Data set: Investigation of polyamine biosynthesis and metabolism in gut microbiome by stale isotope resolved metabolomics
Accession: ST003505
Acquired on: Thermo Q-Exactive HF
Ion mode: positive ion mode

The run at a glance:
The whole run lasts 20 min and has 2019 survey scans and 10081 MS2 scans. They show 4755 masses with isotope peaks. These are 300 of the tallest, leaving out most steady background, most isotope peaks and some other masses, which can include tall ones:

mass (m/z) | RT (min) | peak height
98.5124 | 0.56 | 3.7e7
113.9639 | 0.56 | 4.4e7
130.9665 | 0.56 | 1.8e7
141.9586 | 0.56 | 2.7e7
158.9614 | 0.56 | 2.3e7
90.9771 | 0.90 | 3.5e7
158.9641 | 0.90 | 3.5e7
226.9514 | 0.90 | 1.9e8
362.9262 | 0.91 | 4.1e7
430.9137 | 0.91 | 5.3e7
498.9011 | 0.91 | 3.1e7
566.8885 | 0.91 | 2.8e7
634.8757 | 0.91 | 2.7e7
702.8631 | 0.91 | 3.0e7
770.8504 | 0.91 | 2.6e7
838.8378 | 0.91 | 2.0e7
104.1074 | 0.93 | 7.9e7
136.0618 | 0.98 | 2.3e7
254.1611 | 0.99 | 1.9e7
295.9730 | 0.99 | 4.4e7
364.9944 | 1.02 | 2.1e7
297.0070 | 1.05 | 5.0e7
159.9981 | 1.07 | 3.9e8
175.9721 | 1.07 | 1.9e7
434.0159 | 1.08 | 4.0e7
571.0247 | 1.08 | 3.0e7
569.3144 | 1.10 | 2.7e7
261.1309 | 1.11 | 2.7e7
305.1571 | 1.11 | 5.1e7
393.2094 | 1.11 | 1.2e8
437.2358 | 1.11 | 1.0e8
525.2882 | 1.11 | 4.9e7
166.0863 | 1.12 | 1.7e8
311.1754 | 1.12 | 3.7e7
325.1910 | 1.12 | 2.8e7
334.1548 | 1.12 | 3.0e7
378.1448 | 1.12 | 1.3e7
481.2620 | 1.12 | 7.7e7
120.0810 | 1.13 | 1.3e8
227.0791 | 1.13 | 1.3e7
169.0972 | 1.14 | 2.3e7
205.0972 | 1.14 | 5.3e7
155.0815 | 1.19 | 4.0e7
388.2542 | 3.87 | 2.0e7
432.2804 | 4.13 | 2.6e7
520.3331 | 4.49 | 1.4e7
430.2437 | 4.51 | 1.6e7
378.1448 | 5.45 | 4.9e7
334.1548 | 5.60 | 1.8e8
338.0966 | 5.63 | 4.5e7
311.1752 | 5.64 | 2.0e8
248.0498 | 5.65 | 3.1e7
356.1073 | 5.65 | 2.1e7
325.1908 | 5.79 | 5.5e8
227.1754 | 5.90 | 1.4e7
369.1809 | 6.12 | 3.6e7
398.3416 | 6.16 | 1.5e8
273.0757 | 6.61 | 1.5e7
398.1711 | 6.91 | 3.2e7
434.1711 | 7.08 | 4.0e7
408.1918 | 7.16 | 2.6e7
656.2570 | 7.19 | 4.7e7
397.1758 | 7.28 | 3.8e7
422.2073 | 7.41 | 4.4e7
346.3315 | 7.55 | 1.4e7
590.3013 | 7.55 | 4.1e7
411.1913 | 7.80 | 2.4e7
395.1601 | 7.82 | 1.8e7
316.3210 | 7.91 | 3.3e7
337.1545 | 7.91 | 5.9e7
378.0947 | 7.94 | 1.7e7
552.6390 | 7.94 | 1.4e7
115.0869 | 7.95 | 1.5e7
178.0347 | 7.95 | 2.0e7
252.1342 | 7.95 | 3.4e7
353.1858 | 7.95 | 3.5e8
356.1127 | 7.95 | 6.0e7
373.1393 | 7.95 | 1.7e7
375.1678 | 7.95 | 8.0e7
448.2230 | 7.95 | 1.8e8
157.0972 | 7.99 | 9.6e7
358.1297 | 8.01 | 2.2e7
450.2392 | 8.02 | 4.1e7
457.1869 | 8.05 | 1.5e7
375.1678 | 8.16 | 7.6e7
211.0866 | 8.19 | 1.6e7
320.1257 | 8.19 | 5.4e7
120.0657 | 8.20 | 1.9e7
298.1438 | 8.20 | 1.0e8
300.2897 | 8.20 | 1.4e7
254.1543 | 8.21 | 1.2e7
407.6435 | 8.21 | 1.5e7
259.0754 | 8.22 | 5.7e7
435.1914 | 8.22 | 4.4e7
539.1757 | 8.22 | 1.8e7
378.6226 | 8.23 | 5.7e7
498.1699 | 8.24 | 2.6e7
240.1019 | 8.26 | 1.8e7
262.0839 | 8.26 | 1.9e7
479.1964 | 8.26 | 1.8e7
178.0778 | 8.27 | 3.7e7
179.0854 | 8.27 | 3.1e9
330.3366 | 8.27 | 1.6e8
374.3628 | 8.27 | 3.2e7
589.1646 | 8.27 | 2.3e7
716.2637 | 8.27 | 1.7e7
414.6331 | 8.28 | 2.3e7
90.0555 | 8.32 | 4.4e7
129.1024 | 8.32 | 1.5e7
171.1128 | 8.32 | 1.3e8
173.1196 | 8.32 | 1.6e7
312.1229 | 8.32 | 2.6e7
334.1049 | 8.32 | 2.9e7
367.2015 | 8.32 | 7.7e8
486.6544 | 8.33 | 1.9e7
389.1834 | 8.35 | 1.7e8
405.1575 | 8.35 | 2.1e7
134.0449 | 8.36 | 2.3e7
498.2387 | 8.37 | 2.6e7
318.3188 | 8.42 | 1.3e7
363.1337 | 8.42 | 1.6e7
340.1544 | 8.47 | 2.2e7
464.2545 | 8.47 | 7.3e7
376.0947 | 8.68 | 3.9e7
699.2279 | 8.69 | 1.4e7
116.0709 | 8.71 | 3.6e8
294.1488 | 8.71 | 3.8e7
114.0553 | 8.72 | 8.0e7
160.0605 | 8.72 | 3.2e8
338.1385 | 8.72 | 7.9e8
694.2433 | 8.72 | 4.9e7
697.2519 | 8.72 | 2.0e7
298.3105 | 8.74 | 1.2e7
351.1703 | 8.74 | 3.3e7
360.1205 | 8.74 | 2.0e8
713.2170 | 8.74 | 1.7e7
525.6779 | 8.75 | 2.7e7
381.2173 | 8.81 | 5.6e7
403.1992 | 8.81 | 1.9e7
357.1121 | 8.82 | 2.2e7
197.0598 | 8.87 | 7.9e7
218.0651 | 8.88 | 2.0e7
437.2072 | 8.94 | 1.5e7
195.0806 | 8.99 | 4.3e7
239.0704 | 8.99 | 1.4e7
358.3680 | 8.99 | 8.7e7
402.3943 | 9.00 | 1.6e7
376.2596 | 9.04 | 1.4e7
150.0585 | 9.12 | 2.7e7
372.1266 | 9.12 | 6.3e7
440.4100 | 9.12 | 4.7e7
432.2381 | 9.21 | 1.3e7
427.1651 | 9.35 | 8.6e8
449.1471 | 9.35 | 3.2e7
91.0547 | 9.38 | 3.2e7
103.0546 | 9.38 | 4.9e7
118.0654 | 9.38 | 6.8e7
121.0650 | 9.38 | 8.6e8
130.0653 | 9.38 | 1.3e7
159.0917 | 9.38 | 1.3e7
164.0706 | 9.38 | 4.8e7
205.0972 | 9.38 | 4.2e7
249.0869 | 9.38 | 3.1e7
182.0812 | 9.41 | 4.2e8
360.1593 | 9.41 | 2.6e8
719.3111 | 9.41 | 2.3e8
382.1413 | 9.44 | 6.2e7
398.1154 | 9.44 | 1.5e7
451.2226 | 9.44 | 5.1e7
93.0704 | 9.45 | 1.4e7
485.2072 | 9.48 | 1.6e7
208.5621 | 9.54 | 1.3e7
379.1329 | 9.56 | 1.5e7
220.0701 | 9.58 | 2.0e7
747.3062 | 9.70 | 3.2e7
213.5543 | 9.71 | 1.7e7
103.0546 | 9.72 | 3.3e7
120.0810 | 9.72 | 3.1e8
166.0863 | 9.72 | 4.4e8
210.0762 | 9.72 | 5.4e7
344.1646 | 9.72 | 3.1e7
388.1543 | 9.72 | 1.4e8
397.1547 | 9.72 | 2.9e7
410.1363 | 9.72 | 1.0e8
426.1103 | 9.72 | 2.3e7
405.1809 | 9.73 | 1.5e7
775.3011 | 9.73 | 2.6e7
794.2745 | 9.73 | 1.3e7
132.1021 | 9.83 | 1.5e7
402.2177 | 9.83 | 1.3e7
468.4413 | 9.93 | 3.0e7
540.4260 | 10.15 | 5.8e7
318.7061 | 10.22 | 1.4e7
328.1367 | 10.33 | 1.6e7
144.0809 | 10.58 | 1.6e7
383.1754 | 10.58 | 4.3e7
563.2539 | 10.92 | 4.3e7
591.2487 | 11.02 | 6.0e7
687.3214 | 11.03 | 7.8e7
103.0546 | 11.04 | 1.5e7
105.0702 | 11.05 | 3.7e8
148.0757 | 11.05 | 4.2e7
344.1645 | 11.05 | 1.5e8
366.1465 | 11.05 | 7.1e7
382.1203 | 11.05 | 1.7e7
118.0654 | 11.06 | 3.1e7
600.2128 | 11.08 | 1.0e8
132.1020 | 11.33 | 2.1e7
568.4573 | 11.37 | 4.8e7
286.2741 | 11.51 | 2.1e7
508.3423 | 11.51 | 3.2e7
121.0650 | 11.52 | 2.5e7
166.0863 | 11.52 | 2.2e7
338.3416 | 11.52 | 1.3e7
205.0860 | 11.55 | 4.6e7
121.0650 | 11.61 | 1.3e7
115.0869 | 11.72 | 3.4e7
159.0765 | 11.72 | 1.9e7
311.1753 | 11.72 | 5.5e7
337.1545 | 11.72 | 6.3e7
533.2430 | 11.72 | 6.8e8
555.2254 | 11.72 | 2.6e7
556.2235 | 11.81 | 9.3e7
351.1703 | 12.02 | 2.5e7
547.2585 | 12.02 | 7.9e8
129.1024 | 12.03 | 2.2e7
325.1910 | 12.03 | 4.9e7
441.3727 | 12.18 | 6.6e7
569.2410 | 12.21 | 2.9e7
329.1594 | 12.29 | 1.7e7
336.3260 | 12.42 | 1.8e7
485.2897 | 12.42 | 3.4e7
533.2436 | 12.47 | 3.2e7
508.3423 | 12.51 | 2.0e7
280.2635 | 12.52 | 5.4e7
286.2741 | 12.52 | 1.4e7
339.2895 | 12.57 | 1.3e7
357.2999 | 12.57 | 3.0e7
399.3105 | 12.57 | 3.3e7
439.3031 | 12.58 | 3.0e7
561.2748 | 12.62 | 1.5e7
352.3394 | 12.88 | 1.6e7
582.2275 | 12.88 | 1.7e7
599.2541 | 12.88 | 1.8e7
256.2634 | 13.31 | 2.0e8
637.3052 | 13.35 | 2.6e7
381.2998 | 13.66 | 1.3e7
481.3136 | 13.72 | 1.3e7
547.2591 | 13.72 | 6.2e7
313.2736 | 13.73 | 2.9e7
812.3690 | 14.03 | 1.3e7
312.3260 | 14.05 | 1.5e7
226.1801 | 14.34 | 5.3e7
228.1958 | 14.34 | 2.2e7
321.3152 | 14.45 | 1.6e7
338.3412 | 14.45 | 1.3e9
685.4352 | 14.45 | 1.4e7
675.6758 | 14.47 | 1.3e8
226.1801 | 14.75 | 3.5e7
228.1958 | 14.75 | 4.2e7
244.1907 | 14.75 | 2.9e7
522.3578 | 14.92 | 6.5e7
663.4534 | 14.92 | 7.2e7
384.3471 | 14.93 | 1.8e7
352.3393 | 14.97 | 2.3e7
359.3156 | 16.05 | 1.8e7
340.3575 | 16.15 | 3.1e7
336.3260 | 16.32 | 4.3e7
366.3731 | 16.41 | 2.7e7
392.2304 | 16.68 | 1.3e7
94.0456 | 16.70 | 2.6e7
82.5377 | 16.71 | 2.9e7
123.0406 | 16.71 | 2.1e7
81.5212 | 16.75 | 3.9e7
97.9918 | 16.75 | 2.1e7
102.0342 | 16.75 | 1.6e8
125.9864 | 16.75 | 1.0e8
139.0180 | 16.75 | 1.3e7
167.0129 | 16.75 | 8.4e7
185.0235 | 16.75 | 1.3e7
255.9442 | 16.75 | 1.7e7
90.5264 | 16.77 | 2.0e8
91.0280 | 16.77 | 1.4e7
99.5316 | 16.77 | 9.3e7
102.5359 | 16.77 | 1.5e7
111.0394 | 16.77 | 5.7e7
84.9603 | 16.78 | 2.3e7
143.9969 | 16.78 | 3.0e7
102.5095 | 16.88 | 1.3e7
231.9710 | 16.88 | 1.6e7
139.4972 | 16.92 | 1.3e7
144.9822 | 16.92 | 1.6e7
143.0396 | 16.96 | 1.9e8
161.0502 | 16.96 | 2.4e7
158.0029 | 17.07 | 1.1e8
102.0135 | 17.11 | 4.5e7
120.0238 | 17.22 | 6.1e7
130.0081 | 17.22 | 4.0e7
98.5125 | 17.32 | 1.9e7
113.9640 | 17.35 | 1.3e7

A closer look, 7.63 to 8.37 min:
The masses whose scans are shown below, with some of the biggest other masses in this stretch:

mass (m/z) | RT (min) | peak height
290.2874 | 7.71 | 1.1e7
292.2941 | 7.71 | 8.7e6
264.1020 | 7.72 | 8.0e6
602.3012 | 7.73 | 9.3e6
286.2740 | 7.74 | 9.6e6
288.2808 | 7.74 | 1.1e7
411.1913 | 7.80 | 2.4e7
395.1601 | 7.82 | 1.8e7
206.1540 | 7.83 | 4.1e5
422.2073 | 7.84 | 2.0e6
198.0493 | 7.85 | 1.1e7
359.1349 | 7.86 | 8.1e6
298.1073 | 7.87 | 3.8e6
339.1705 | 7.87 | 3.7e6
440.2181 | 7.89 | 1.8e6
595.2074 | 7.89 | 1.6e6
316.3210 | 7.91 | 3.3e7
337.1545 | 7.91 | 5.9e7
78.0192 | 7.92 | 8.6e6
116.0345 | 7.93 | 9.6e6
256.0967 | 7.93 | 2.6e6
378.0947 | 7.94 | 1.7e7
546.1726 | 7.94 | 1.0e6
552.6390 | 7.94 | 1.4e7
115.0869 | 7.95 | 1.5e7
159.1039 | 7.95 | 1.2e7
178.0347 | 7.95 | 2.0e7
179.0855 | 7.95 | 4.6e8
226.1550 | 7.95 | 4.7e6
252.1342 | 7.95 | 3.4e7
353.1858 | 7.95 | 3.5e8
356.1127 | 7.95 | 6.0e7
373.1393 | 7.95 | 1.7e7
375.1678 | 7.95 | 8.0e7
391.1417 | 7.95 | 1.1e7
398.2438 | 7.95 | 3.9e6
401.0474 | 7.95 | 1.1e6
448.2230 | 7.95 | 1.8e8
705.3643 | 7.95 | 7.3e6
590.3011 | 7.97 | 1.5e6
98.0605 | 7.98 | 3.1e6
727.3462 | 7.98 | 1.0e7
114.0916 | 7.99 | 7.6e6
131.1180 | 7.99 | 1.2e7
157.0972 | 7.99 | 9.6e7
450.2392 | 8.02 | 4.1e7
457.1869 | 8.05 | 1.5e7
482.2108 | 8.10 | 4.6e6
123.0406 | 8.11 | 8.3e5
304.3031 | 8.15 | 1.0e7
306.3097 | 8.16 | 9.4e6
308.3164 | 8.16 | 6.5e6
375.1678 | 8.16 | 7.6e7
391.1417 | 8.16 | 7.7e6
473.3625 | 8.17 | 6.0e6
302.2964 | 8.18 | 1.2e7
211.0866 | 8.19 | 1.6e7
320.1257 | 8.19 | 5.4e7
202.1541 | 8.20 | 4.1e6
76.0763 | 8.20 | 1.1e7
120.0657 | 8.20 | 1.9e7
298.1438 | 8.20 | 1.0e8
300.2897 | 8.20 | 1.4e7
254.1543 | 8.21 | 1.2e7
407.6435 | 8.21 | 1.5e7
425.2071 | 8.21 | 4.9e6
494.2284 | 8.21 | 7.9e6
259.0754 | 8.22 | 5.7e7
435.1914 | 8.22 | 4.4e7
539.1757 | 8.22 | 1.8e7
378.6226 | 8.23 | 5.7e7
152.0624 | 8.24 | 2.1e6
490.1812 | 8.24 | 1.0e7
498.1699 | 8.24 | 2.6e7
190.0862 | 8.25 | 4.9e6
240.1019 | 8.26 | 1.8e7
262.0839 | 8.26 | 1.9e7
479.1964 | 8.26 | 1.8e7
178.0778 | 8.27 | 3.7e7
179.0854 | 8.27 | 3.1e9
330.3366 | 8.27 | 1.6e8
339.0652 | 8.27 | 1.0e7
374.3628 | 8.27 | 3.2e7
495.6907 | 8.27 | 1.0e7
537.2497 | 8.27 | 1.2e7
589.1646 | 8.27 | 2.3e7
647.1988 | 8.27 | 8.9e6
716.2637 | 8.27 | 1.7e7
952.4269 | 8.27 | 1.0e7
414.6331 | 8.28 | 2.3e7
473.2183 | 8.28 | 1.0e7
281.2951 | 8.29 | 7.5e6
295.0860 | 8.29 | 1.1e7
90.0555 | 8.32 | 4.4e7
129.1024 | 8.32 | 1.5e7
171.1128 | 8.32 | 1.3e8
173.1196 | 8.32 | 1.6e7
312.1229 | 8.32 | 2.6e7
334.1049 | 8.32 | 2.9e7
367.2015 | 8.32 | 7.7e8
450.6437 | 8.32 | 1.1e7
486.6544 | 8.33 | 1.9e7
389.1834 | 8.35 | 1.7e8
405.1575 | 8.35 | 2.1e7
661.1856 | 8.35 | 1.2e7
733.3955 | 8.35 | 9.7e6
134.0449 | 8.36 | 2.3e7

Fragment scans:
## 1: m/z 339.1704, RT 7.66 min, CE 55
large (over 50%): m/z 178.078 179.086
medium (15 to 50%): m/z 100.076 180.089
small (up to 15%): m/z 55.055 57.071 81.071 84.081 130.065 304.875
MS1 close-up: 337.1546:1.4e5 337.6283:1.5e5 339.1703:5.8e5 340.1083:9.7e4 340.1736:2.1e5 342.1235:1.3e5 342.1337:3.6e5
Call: C20H23N2O3+; most likely C20H22N2O3 as [M+H]+. No structure assigned.
Fragment ions: m/z 55.055 C4H7+ | m/z 57.071 C4H9+ | m/z 81.071 C6H9+ | m/z 84.081 C5H10N+ | m/z 100.076 C5H10NO+ | m/z 130.065 C9H8N+ | m/z 178.078 C14H10+• | m/z 179.086 C14H11+

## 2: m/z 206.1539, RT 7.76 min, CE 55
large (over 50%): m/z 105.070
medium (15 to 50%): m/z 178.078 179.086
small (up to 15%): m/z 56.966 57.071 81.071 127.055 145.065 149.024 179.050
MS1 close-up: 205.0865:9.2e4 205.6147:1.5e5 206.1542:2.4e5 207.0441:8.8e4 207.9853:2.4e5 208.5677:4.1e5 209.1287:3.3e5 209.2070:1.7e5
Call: Composition C13H20NO+; not identified further.
Fragment ions: m/z 57.071 C4H9+ | m/z 81.071 C6H9+ | m/z 105.070 C8H9+

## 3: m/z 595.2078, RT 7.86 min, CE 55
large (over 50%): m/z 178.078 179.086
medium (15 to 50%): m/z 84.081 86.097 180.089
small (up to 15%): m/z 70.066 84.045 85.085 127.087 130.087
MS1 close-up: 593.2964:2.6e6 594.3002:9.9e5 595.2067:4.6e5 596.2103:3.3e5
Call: By mass alone: 130.087 C6H12NO2+, 127.087 C6H11N2O+, 86.097 C5H12N+, 84.081 C5H10N+, 84.045 C4H6NO+, 70.066 C4H8N+. Often a marker: 86.097 (leucine or isoleucine immonium), 84.081 (lysine or pipecolate immonium); isomers are possible.

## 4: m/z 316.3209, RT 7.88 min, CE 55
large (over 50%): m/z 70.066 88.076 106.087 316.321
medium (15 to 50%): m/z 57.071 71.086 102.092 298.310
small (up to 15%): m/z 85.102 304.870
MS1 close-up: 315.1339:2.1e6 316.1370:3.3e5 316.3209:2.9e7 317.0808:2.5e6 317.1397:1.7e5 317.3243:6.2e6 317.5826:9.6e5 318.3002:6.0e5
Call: Composition C19H42NO2+; not identified further.
Fragment ions: m/z 57.071 C4H9+ | m/z 71.086 C5H11+ | m/z 85.102 C6H13+ | m/z 316.321 precursor

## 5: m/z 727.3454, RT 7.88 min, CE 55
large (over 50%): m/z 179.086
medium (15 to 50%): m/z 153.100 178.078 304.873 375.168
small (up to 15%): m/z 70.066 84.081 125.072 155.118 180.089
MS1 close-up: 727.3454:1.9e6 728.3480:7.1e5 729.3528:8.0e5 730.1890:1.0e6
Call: Tentative composition C42H48N4NaO6+.
Fragment ions: m/z 70.066 C4H8N+ | m/z 84.081 C5H10N+ | m/z 125.072 C6H9N2O+ | m/z 153.100 C6H14N2NaO+ | m/z 155.118 C8H15N2O+ | m/z 178.078 C14H10+• | m/z 179.086 C14H11+ | m/z 375.168 C18H23N4O5+

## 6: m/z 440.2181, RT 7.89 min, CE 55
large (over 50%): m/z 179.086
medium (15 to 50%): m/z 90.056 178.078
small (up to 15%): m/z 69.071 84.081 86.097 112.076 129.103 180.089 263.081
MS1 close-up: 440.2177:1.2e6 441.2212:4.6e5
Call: C24H30N3O5+; most likely C24H29N3O5 as [M+H]+. No structure assigned.
Fragment ions: m/z 69.071 C5H9+ | m/z 86.097 C5H12N+ | m/z 90.056 C3H8NO2+ | m/z 112.076 C6H10NO+ | m/z 129.103 C6H13N2O+ | m/z 178.078 C14H10+• | m/z 179.086 C14H11+

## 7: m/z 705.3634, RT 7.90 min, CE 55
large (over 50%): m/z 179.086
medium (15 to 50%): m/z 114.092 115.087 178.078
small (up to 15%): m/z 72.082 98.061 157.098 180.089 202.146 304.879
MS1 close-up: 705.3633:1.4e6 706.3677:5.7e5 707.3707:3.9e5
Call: Tentative composition C42H49N4O6+.
Fragment ions: m/z 72.082 C4H10N+ | m/z 98.061 C5H8NO+ | m/z 114.092 C6H12NO+ | m/z 115.087 C5H11N2O+ | m/z 157.098 C7H13N2O2+ | m/z 178.078 C14H10+• | m/z 179.086 C14H11+

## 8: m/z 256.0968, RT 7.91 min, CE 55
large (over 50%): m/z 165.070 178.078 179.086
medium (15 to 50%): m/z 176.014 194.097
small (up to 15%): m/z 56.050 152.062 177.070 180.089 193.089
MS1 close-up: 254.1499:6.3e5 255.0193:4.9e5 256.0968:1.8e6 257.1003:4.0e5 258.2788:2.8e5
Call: C15H14NO3+; most likely C15H13NO3 as [M+H]+. No structure assigned. Class: Fluorenes.
Fragment ions: m/z 56.050 C3H6N+ | m/z 165.070 C13H9+ (C2H5NO3 lost) | m/z 177.070 C14H9+ (CH5NO3 lost) | m/z 178.078 C14H10+• | m/z 179.086 C14H11+ (CH3NO3 lost) | m/z 193.089 C14H11N+• | m/z 194.097 C14H12N+ (CH2O3 lost)

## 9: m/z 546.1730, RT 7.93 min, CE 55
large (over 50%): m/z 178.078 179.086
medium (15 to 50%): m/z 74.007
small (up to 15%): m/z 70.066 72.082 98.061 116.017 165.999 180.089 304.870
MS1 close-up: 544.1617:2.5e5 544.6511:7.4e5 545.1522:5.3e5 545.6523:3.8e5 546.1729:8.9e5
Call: Tentative composition C26H32N3O6S2+.
Fragment ions: m/z 72.082 C4H10N+ | m/z 74.007 C2H4NS+ | m/z 165.999 C4H8NO2S2+
Chance of each structure for C26H28N2O6S2 [M+NH4]+: CC(C)(C)SSCC(NC(=O)OCC1c2ccccc2-c2ccccc21)C(=O)ON1C(=O)CCC1=O (0.16) | not listed (0.84)

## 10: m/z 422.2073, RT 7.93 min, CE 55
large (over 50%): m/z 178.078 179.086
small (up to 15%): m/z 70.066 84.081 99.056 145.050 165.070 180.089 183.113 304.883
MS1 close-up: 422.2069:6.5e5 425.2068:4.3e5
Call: Tentative composition C24H28N3O4+. This ion alone may not settle the call.
Fragment ions: m/z 70.066 C4H8N+ | m/z 84.081 C5H10N+ | m/z 99.056 C4H7N2O+ | m/z 178.078 C14H10+• | m/z 179.086 C14H11+ | m/z 183.113 C9H15N2O2+

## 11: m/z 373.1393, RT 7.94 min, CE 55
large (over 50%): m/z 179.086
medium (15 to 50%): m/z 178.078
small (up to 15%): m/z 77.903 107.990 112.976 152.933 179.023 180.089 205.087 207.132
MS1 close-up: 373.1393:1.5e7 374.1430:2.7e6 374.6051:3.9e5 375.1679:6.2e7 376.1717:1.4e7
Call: C19H21N2O6+; most likely C19H17NO6 as [M+NH4]+. No structure assigned.
Fragment ions: m/z 178.078 C14H10+• | m/z 179.086 C14H11+
Chance of each structure for C19H17NO6 [M+NH4]+: O=C(O)CCC(=O)NOC(=O)OCC1c2ccccc2-c2ccccc21 (0.17) | O=C(O)CCC(=O)ONC(=O)OCC1c2ccccc2-c2ccccc21 (in silico) (0.06) | O=C(O)CCC(=O)NOC(=O)OCc1cccc2c1Cc1ccccc1-2 (0.03) | not listed (0.74)

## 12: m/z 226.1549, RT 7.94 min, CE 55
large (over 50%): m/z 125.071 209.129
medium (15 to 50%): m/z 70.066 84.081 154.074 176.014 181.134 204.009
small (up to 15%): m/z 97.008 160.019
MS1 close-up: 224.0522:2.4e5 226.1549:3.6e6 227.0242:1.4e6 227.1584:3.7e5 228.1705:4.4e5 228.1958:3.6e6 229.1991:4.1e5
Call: C11H20N3O2+; most likely C11H19N3O2 as [M+H]+. No structure assigned.
Fragment ions: m/z 70.066 C4H8N+ | m/z 84.081 C5H10N+ | m/z 125.071 C6H9N2O+ | m/z 154.074 C7H10N2O2+• | m/z 181.134 C10H17N2O+ (CH3NO lost) | m/z 209.129 C11H17N2O2+ (NH3 lost)

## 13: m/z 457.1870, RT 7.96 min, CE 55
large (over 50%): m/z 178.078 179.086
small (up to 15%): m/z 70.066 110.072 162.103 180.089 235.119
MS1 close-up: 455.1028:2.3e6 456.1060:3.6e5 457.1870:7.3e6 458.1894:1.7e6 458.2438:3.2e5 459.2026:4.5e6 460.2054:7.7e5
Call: Tentative composition C26H25N4O4+.
Fragment ions: m/z 110.072 C5H8N3+ | m/z 178.078 C14H10+• | m/z 179.086 C14H11+

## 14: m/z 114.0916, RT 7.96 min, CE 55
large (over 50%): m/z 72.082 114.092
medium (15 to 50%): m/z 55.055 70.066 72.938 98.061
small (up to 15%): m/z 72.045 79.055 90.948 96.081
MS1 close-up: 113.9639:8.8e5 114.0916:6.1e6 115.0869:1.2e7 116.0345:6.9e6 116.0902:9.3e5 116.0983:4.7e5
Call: Appears at about the same time as scan 7, whose fragments include this mass, so it may be a piece formed before the scan. Going by this scan only: C6H12NO+; most likely C6H11NO as [M+H]+. No structure assigned.
Fragment ions: m/z 55.055 C4H7+ (C2H5NO lost) | m/z 70.066 C4H8N+ (C2H4O lost) | m/z 72.045 C3H6NO+ (C3H6 lost) | m/z 72.082 C4H10N+ (C2H2O lost) | m/z 79.055 C6H7+ (H2O + NH3 lost) | m/z 96.081 C6H10N+ (H2O lost) | m/z 98.061 C5H8NO+ (CH4 lost) | m/z 114.092 precursor
Chance of each structure for C6H11NO [M+H]+: Caprolactam, OC1=NCCCCC1 (0.48) | N-acetylpyrrolidine, CC(=O)N1CCCC1 (0.08) | 3-iminohexan-2-one, CCCC(=N)C(C)=O (0.04) | not listed (0.40)

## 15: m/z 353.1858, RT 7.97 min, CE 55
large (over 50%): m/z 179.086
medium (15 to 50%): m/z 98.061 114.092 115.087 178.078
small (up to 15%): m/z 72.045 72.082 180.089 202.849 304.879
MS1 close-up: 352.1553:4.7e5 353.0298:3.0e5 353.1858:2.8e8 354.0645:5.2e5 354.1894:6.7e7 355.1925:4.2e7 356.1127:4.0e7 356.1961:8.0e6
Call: C21H25N2O3+; most likely C21H24N2O3 as [M+H]+. No structure assigned. Class: Fluorenes.
Fragment ions: m/z 72.082 C4H10N+ | m/z 98.061 C5H8NO+ | m/z 114.092 C6H12NO+ | m/z 115.087 C5H11N2O+ | m/z 178.078 C14H10+• | m/z 179.086 C14H11+
Chance of each structure for C21H24N2O3 [M+H]+: CC(=O)NCCCCNC(=O)OCC1c2ccccc2-c2ccccc21 (in silico) (0.22) | not listed (0.78)

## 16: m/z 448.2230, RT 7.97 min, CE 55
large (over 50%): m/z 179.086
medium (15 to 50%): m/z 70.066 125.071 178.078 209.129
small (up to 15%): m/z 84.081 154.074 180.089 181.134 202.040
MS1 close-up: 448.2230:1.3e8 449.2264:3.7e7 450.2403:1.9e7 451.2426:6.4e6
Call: C26H30N3O4+; most likely C26H29N3O4 as [M+H]+. No structure assigned.
Fragment ions: m/z 70.066 C4H8N+ | m/z 84.081 C5H10N+ | m/z 125.071 C6H9N2O+ | m/z 178.078 C14H10+• | m/z 179.086 C14H11+ | m/z 181.134 C10H17N2O+ | m/z 209.129 C11H17N2O2+
Chance of each structure for C26H29N3O4 [M+H]+: O=C(NCCCCC1NC(=O)C2CCCN2C1=O)OCC1c2ccccc2-c2ccccc21 (in silico) (0.16) | not listed (0.84)

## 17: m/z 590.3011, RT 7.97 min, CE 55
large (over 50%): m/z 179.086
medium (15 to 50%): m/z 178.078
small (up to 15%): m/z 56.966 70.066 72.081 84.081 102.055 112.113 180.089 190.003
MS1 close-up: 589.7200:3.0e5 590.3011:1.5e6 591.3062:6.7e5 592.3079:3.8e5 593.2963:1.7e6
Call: Tentative composition C37H40N3O4+.
Fragment ions: m/z 178.078 C14H10+• | m/z 179.086 C14H11+
Chance of each structure for C37H39N3O4 [M+H]+: CN(CCCNC(=O)OCC1c2ccccc2-c2ccccc21)CCCNC(=O)OCC1c2ccccc2-c2ccccc21 (in silico) (0.09) | O=C(NCCCCNCCCNC(=O)OCC1c2ccccc2-c2ccccc21)OCC1c2ccccc2-c2ccccc21 (in silico) (0.05) | NCCCNCCCCN(C(=O)OCC1c2ccccc2-c2ccccc21)C(=O)OCC1c2ccccc2-c2ccccc21 (0.03) | not listed (0.83)

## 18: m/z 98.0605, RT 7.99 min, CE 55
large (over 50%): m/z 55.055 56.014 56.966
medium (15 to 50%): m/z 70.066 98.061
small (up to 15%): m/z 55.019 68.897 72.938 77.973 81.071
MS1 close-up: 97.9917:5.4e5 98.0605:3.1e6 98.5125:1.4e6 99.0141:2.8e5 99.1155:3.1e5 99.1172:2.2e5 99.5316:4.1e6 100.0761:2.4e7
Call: Elutes with scan 14, which has this ion among its fragments, so it may be a piece formed before the scan. Without that clue: Composition C5H8NO+; not identified further.
Fragment ions: m/z 55.019 C3H3O+ (C2H5N lost) | m/z 55.055 C4H7+ (HNCO lost) | m/z 56.014 C2H2NO+ (C3H6 lost) | m/z 70.066 C4H8N+ (CO lost) | m/z 98.061 precursor

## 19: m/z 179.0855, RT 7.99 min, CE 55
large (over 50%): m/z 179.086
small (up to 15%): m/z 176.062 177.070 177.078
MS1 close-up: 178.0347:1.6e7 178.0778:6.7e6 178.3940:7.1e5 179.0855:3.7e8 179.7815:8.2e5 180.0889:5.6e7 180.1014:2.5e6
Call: Composition C14H11+; not identified further.

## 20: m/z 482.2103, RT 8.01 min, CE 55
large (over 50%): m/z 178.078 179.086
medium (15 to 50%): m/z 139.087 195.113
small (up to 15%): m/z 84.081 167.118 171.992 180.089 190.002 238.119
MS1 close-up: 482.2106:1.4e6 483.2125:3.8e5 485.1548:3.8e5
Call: By mass alone: 139.087 C7H11N2O+, 84.081 C5H10N+.

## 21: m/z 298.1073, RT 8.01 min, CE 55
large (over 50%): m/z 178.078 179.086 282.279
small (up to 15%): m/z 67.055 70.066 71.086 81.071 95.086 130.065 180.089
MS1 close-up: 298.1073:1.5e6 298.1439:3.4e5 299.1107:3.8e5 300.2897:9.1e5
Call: Tentative composition C17H16NO4+.
Fragment ions: m/z 67.055 C5H7+ | m/z 70.066 C4H8N+ | m/z 81.071 C6H9+ | m/z 95.086 C7H11+ | m/z 130.065 C9H8N+ | m/z 178.078 C14H10+• | m/z 179.086 C14H11+

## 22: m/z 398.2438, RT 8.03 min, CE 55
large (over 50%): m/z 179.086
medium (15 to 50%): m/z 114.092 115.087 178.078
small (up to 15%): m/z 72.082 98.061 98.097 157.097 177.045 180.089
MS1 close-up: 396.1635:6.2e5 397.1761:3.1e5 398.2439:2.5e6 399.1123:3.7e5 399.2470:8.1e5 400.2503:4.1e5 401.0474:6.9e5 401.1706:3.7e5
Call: Tentative formulas, best first: C23H32N3O3+, score 0.83. The first would be C23H31N3O3 as [M+H]+. Assuming C23H32N3O3+: assigned product ions: 179.086 C14H11+, 157.097 C7H13N2O2+, 115.087 C5H11N2O+, 114.092 C6H12NO+, 98.097 C6H12N+, 98.061 C5H8NO+, 72.082 C4H10N+.

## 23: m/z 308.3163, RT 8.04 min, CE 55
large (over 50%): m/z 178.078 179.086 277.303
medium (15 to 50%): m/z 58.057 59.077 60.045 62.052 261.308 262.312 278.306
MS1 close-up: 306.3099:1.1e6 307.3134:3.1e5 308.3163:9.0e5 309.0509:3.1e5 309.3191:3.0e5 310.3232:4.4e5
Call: Mass differences fit CH2O to 278.306, CH2O2 to 262.312.

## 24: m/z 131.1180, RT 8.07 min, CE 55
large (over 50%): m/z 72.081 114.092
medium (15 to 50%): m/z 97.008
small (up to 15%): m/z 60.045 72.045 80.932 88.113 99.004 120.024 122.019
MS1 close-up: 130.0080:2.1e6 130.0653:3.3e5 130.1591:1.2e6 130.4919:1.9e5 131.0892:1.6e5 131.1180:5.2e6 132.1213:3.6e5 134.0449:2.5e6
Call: Best structure, with high confidence: N-acetylputrescine, CC(=O)NCCCCN (C6H14N2O, [M+H]+). Class: Carboximidic acids and derivatives.
Fragment ions: m/z 60.045 C2H6NO+ (C4H9N lost) | m/z 72.045 C3H6NO+ (C3H9N lost) | m/z 72.081 C4H10N+ (C2H5NO lost) | m/z 88.113 C5H14N+ (HNCO lost) | m/z 114.092 C6H12NO+ (NH3 lost)
Chance of each structure for C6H14N2O [M+H]+: N-acetylputrescine, CC(=O)NCCCCN (0.97) | not listed (0.03)

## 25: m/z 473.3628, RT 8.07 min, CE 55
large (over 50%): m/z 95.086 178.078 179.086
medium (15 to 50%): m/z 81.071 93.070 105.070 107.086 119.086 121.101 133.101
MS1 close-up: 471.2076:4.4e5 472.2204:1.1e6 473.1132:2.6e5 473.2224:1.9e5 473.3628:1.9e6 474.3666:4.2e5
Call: Composition C30H49O4+; not identified further. Class: Prenol lipids.
Fragment ions: m/z 81.071 C6H9+ | m/z 93.070 C7H9+ | m/z 95.086 C7H11+ | m/z 105.070 C8H9+ | m/z 107.086 C8H11+ | m/z 119.086 C9H11+ | m/z 121.101 C9H13+ | m/z 133.101 C10H13+ | m/z 178.078 C14H10+• | m/z 179.086 C14H11+

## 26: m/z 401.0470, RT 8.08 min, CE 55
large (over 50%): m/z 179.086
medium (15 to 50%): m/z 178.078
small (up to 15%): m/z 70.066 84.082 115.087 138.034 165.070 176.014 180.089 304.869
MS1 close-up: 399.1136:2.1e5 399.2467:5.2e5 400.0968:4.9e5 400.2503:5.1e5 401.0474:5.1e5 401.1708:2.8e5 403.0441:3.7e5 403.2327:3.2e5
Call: Tentative formulas, best first: C15H17N2O7S2+, score 0.48. The spectrum may be mixed.

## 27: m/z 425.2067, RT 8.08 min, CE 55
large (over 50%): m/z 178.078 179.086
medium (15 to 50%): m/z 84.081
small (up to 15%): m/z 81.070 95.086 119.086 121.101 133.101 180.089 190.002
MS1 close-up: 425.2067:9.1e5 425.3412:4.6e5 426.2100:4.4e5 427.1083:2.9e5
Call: C24H29N2O5+; most likely C24H28N2O5 as [M+H]+. No structure assigned.
Fragment ions: m/z 81.070 C6H9+ | m/z 84.081 C5H10N+ | m/z 95.086 C7H11+ | m/z 119.086 C9H11+ | m/z 121.101 C9H13+ | m/z 133.101 C10H13+ | m/z 178.078 C14H10+• | m/z 179.086 C14H11+

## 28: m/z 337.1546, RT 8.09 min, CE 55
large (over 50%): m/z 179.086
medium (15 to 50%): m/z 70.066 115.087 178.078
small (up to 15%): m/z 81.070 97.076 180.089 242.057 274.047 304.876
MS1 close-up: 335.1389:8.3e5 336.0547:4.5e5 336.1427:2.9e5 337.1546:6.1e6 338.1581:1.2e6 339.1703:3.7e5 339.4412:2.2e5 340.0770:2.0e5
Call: C20H21N2O3+; most likely C20H20N2O3 as [M+H]+. No structure assigned.
Fragment ions: m/z 70.066 C4H8N+ | m/z 115.087 C5H11N2O+ | m/z 178.078 C14H10+• | m/z 179.086 C14H11+
Chance of each structure: O=C(NC1CCCNC1=O)OCC1c2ccccc2-c2ccccc21 as [M+H]+ (in silico) (0.16) | NCCCC(NC(=O)OCC1c2ccccc2-c2ccccc21)C(=O)O as [M+H-H2O]+ (0.12) | not listed (0.72)

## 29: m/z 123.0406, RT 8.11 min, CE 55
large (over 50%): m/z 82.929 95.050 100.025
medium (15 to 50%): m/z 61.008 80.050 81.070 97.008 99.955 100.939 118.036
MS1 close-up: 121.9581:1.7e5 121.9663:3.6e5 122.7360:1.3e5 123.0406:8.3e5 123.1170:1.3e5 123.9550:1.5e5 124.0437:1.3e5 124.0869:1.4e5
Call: Unknown.

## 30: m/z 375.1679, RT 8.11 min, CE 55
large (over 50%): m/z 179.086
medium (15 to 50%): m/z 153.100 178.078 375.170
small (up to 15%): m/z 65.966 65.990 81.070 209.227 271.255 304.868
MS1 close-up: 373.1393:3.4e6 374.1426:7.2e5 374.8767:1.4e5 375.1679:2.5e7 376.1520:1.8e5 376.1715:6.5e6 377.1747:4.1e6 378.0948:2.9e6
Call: C21H24N2NaO3+; most likely C21H24N2O3 as [M+Na]+. No structure assigned. This ion alone may not settle the call.
Fragment ions: m/z 81.070 C6H9+ | m/z 153.100 C6H14N2NaO+ | m/z 178.078 C14H10+• | m/z 179.086 C14H11+ | m/z 375.170 precursor

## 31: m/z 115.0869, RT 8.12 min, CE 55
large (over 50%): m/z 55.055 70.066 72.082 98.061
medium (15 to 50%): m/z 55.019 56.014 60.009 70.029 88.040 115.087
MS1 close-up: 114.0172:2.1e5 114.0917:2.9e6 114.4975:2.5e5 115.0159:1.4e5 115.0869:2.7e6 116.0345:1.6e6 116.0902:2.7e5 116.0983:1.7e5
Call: Appears at about the same time as scan 15, whose fragments include this mass, so it may be a piece broken off in the ion source. Without that clue: C5H11N2O+; most likely C5H10N2O as [M+H]+. No structure assigned.
Fragment ions: m/z 55.019 C3H3O+ (C2H8N2 lost) | m/z 55.055 C4H7+ (CH4N2O lost) | m/z 56.014 C2H2NO+ (C3H9N lost) | m/z 70.029 C3H4NO+ (C2H7N lost) | m/z 70.066 C4H8N+ (CH3NO lost) | m/z 72.082 C4H10N+ (HNCO lost) | m/z 98.061 C5H8NO+ (NH3 lost) | m/z 115.087 precursor
Chance of each structure for C5H10N2O [M+H]+: 1,3-diazepan-2-one, O=C1NCCCCN1 (0.30) | pyrrolidine-1-carboxamide, NC(=O)N1CCCC1 (0.15) | not listed (0.55)

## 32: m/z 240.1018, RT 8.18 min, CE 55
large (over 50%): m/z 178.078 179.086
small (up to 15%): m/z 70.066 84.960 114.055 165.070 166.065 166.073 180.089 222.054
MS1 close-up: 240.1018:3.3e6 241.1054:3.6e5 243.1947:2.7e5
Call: C15H14NO2+; most likely C15H13NO2 as [M+H]+. No structure assigned.
Fragment ions: m/z 70.066 C4H8N+ | m/z 114.055 C5H8NO2+ | m/z 165.070 C13H9+ (C2H5NO2 lost) | m/z 166.065 C12H8N+ (C3H6O2 lost) | m/z 178.078 C14H10+• | m/z 179.086 C14H11+ (CH3NO2 lost)
Chance of each structure for C15H13NO2 [M+H]+: 9-Fluorenylmethyl carbamate, NC(=O)OCC1c2ccccc2-c2ccccc21 (0.47) | not listed (0.53)

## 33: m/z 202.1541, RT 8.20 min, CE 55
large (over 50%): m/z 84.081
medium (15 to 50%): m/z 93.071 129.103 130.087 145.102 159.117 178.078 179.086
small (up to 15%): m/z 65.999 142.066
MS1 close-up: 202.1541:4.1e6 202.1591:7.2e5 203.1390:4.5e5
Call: By mass alone: 130.087 C6H12NO2+, 129.103 C6H13N2O+, 84.081 C5H10N+. Often a marker: 84.081 (lysine or pipecolate immonium); isomers are possible.

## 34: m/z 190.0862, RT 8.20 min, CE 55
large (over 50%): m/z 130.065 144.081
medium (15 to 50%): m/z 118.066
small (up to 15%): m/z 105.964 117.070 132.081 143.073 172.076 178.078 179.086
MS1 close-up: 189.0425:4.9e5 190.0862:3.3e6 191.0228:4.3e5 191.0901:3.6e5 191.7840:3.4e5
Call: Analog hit: 2-hydroxy-3-(1H-indol-3-yl)butanoic acid | CC(c1c[nH]c2ccccc12)C(O)C(=O)O | [M+H]+ | delta -30.0106 | -CH2O. Formula C11H11NO2, [M+H]+. The link is tentative.
Fragment ions: m/z 118.066 C8H8N+ (C3H4O2 lost) | m/z 130.065 C9H8N+ (C2H4O2 lost) | m/z 132.081 C9H10N+ (C2H2O2 lost) | m/z 144.081 C10H10N+ (CH2O2 lost) | m/z 172.076 C11H10NO+ (H2O lost)

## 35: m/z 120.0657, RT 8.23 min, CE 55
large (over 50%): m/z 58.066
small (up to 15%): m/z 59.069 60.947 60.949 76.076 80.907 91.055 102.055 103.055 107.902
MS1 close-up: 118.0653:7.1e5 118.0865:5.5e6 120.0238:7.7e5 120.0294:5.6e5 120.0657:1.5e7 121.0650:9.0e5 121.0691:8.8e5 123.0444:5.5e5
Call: Composition C4H10NO3+; not identified further.
Fragment ions: m/z 58.066 C3H8N+ (CH2O3 lost) | m/z 76.076 C3H10NO+ (CO2 lost)
Chance of each structure for C4H9NO3 [M+H]+: 2-hydroxy-N,N-dimethyl-2-oxoethanamine oxide, C[N+](C)([O-])CC(=O)O (in silico) (0.07) | 2-[hydroxy(methyl)amino]propanoic acid, CC(C(=O)O)N(C)O (in silico) (0.04) | not listed (0.89)

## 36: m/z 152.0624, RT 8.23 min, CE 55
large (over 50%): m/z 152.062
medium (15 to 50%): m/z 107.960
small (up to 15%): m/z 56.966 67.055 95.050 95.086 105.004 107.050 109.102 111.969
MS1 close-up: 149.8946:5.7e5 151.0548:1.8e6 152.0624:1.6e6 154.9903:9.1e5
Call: No confident match or formula.

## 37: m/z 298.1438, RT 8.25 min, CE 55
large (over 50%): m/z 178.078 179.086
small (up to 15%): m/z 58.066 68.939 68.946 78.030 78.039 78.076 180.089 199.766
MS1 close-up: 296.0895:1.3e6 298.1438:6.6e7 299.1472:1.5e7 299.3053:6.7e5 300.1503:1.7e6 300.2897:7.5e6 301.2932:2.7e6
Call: Composition C18H20NO3+; not identified further.
Fragment ions: m/z 58.066 C3H8N+ | m/z 178.078 C14H10+• | m/z 179.086 C14H11+
Chance of each structure: 9H-fluoren-9-ylmethyl N-(1-hydroxypropan-2-yl)carbamate, CC(CO)NC(=O)OCC1c2ccccc2-c2ccccc21 as [M+H]+ (0.13) | 9H-fluoren-9-ylmethyl prop-2-enyl carbonate, C=CCOC(=O)OCC1c2ccccc2-c2ccccc21 as [M+NH4]+ (0.08) | not listed (0.79)

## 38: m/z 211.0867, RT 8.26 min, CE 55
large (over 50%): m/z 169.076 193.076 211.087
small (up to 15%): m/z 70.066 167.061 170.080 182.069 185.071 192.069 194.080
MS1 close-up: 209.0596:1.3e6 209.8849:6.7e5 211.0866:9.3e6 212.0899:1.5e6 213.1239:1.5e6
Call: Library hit: 1-acetyl beta carboline; C13H10N2O; [M+H]+; CC(=O)c1nccc2c1[nH]c1ccccc12.
Fragment ions: m/z 167.061 C11H7N2+ (C2H4O lost) | m/z 169.076 C11H9N2+ (C2H2O lost) | m/z 185.071 C11H9N2O+ (C2H2 lost) | m/z 193.076 C13H9N2+ (H2O lost) | m/z 211.087 precursor

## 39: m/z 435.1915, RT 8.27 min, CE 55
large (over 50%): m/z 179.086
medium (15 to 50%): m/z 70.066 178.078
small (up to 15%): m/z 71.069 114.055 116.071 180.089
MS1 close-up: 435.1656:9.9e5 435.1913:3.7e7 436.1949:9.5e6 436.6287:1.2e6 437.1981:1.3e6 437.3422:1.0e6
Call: Composition C25H27N2O5+; not identified further.
Fragment ions: m/z 70.066 C4H8N+ | m/z 114.055 C5H8NO2+ | m/z 116.071 C5H10NO2+ | m/z 178.078 C14H10+• | m/z 179.086 C14H11+

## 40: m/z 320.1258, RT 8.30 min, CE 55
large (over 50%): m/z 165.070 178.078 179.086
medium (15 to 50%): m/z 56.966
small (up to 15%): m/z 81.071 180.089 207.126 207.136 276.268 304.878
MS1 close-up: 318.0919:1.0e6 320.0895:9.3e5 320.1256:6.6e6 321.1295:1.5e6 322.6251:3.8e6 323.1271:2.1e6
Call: Composition C18H19NNaO3+; not identified further. This ion alone may not settle the call.
Fragment ions: m/z 81.071 C6H9+ | m/z 165.070 C13H9+ | m/z 178.078 C14H10+• | m/z 179.086 C14H11+ | m/z 207.126 C12H17NO2+•

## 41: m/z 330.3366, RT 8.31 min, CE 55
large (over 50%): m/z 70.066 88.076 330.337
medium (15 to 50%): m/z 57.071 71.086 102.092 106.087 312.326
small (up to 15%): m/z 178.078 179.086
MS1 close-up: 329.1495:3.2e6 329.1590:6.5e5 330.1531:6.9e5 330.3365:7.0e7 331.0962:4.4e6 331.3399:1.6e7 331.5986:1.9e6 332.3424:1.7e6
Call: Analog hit: Lauryldiethanolamine | CCCCCCCCCCCCN(CCO)CCO | [M+H]+ | delta +56.0626 | +C4H8. So [M+H]+ of C20H43NO2. Probably C4H8 more (longer chain); the site is not known. The formula is firmer than the structure.
Fragment ions: m/z 57.071 C4H9+ | m/z 70.066 C4H8N+ | m/z 71.086 C5H11+ | m/z 88.076 C4H10NO+ | m/z 102.092 C5H12NO+ | m/z 106.087 C4H12NO2+ | m/z 312.326 C20H42NO+ (H2O lost) | m/z 330.337 precursor

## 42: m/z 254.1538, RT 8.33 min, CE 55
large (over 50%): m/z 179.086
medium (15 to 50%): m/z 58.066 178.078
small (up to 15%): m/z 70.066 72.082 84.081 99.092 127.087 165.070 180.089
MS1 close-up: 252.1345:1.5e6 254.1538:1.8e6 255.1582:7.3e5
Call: Composition C17H20NO+; not identified further.
Fragment ions: m/z 58.066 C3H8N+ | m/z 72.082 C4H10N+ | m/z 84.081 C5H10N+ | m/z 178.078 C14H10+• | m/z 179.086 C14H11+ (C3H9NO lost)

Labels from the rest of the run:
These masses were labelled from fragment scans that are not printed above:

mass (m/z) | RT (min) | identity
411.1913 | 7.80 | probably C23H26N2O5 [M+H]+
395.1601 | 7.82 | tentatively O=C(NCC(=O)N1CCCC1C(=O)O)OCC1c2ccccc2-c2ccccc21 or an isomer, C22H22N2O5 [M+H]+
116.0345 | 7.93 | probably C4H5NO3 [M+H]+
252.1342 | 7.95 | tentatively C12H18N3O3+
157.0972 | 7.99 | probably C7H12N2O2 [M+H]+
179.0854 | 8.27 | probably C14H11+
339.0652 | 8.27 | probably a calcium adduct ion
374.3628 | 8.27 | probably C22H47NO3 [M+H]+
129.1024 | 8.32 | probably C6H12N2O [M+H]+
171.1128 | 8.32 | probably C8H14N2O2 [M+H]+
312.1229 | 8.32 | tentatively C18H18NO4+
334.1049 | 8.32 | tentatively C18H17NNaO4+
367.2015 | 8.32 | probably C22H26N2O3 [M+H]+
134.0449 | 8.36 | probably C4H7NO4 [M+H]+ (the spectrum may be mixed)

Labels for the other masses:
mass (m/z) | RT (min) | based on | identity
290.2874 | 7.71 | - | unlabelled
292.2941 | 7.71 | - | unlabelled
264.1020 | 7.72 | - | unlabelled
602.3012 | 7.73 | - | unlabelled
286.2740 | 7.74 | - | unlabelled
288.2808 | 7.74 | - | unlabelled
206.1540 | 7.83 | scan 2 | C13H20NO+
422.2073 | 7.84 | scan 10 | tentatively C24H28N3O4+
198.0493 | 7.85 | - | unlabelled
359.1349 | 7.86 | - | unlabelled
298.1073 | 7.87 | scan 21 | tentatively C17H16NO4+
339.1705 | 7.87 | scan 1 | probably C20H22N2O3 [M+H]+
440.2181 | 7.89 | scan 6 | probably C24H29N3O5 [M+H]+
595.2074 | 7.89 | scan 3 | unlabelled
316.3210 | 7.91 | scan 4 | C19H42NO2+
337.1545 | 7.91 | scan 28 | probably C20H20N2O3 [M+H]+
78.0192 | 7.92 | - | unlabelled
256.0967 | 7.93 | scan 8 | probably C15H13NO3 [M+H]+
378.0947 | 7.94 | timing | probably [M+Na]+ of the molecule that gives 373.1393 (C19H17NO6)
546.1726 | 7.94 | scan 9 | tentatively C26H32N3O6S2+
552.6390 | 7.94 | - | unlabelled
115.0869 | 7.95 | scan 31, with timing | C5H11N2O+, probably an in-source fragment of the molecule that gives 353.1858 (C21H24N2O3)
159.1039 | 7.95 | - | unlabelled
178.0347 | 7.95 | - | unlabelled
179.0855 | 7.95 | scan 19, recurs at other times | probably C14H11+ (perhaps background, or a peak's tail)
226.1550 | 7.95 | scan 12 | probably C11H19N3O2 [M+H]+
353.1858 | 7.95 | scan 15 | probably C21H24N2O3 [M+H]+
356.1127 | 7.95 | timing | probably [M+H]+ of the molecule that gives 373.1393 (C19H17NO6)
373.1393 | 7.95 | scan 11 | probably C19H17NO6 [M+NH4]+
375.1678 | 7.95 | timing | probably [M+Na]+ of the molecule that gives 353.1858 (C21H24N2O3)
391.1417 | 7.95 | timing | probably [M+K]+ of the molecule that gives 353.1858 (C21H24N2O3)
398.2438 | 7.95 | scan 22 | unlabelled
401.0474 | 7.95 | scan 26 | unlabelled
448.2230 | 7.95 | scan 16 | probably C26H29N3O4 [M+H]+
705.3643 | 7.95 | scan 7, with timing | probably [2M+H]+ of the molecule that gives 353.1858 (C21H24N2O3)
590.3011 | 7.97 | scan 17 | tentatively C37H40N3O4+
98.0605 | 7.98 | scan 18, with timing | C5H8NO+, probably an in-source fragment of the molecule that gives 353.1858 (C21H24N2O3)
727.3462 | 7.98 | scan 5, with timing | probably [2M+Na]+ of the molecule that gives 353.1858 (C21H24N2O3)
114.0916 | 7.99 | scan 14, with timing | probably [M+H-NH3]+ of the molecule that gives 131.1180 (N-acetylputrescine)
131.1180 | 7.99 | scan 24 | N-acetylputrescine, C6H14N2O [M+H]+
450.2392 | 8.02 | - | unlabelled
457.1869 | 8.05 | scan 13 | tentatively C26H25N4O4+
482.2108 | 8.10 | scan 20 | unlabelled
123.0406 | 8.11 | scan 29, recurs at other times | unlabelled (perhaps background, or a peak's tail)
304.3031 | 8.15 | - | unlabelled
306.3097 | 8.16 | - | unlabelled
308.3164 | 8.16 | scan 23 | unlabelled
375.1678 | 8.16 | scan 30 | probably C21H24N2O3 [M+Na]+
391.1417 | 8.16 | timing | probably [M+K]+ of the molecule that gives 375.1678 (C21H24N2O3)
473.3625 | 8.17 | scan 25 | C30H49O4+
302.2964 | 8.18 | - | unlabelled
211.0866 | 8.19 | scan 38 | putatively 1-acetyl beta carboline, C13H10N2O [M+H]+
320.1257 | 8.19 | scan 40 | probably C18H19NNaO3+
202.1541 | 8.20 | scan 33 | unlabelled
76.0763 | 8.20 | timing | probably an in-source fragment of the molecule that gives 120.0657 (C4H10NO3+)
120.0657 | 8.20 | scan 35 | C4H10NO3+
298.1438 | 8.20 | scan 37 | C18H20NO3+
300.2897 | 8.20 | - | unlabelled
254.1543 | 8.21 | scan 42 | C17H20NO+
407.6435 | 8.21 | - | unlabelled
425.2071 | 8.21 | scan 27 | probably C24H28N2O5 [M+H]+
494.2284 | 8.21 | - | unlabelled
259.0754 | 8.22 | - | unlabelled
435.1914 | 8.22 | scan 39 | C25H27N2O5+
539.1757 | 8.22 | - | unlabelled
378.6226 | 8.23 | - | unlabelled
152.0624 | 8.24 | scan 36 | unlabelled
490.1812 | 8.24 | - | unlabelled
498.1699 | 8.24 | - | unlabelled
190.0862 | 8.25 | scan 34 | probably C11H11NO2 [M+H]+
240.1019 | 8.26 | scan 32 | probably C15H13NO2 [M+H]+
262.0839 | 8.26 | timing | probably [M+Na]+ of the molecule that gives 240.1019 (C15H13NO2)
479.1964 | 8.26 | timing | probably [2M+H]+ of the molecule that gives 240.1019 (C15H13NO2)
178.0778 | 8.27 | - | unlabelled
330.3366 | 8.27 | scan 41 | probably C20H43NO2 [M+H]+
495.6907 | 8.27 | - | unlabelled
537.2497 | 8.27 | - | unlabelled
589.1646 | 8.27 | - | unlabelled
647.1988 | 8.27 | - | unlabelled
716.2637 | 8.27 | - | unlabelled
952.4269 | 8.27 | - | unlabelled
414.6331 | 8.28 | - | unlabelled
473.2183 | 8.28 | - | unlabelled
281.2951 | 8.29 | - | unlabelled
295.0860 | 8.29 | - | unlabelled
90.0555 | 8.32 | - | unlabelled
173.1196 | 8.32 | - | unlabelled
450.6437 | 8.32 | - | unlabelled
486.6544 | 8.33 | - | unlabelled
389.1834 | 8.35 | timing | probably [M+Na]+ of the molecule that gives 367.2015 (C22H26N2O3)
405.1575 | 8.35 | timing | probably [M+K]+ of the molecule that gives 367.2015 (C22H26N2O3)
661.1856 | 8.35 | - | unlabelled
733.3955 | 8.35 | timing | probably [2M+H]+ of the molecule that gives 367.2015 (C22H26N2O3)

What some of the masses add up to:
- At 7.95 min, 7 masses probably come from one molecule, C21H24N2O3: 353.1858 [M+H]+, 375.1678 [M+Na]+, 391.1417 [M+K]+, 705.3643 [2M+H]+, 727.3462 [2M+Na]+, 98.0605 fragment and 115.0869 fragment.
- At 7.95 min, 3 masses probably come from one molecule, C19H17NO6: 373.1393 [M+NH4]+, 356.1127 [M+H]+ and 378.0947 [M+Na]+.
- At 7.99 min, 2 masses probably come from one molecule, N-acetylputrescine (C6H14N2O): 131.1180 [M+H]+ and 114.0916 [M+H-NH3]+.
- At 8.16 min, 2 masses probably come from one molecule, C21H24N2O3: 375.1678 [M+Na]+ and 391.1417 [M+K]+.
- At 8.26 min, 3 masses probably come from one molecule, C15H13NO2: 240.1019 [M+H]+, 262.0839 [M+Na]+ and 479.1964 [2M+H]+.
- At 8.32 min, 4 masses probably come from one molecule, C22H26N2O3: 367.2015 [M+H]+, 389.1834 [M+Na]+, 405.1575 [M+K]+ and 733.3955 [2M+H]+.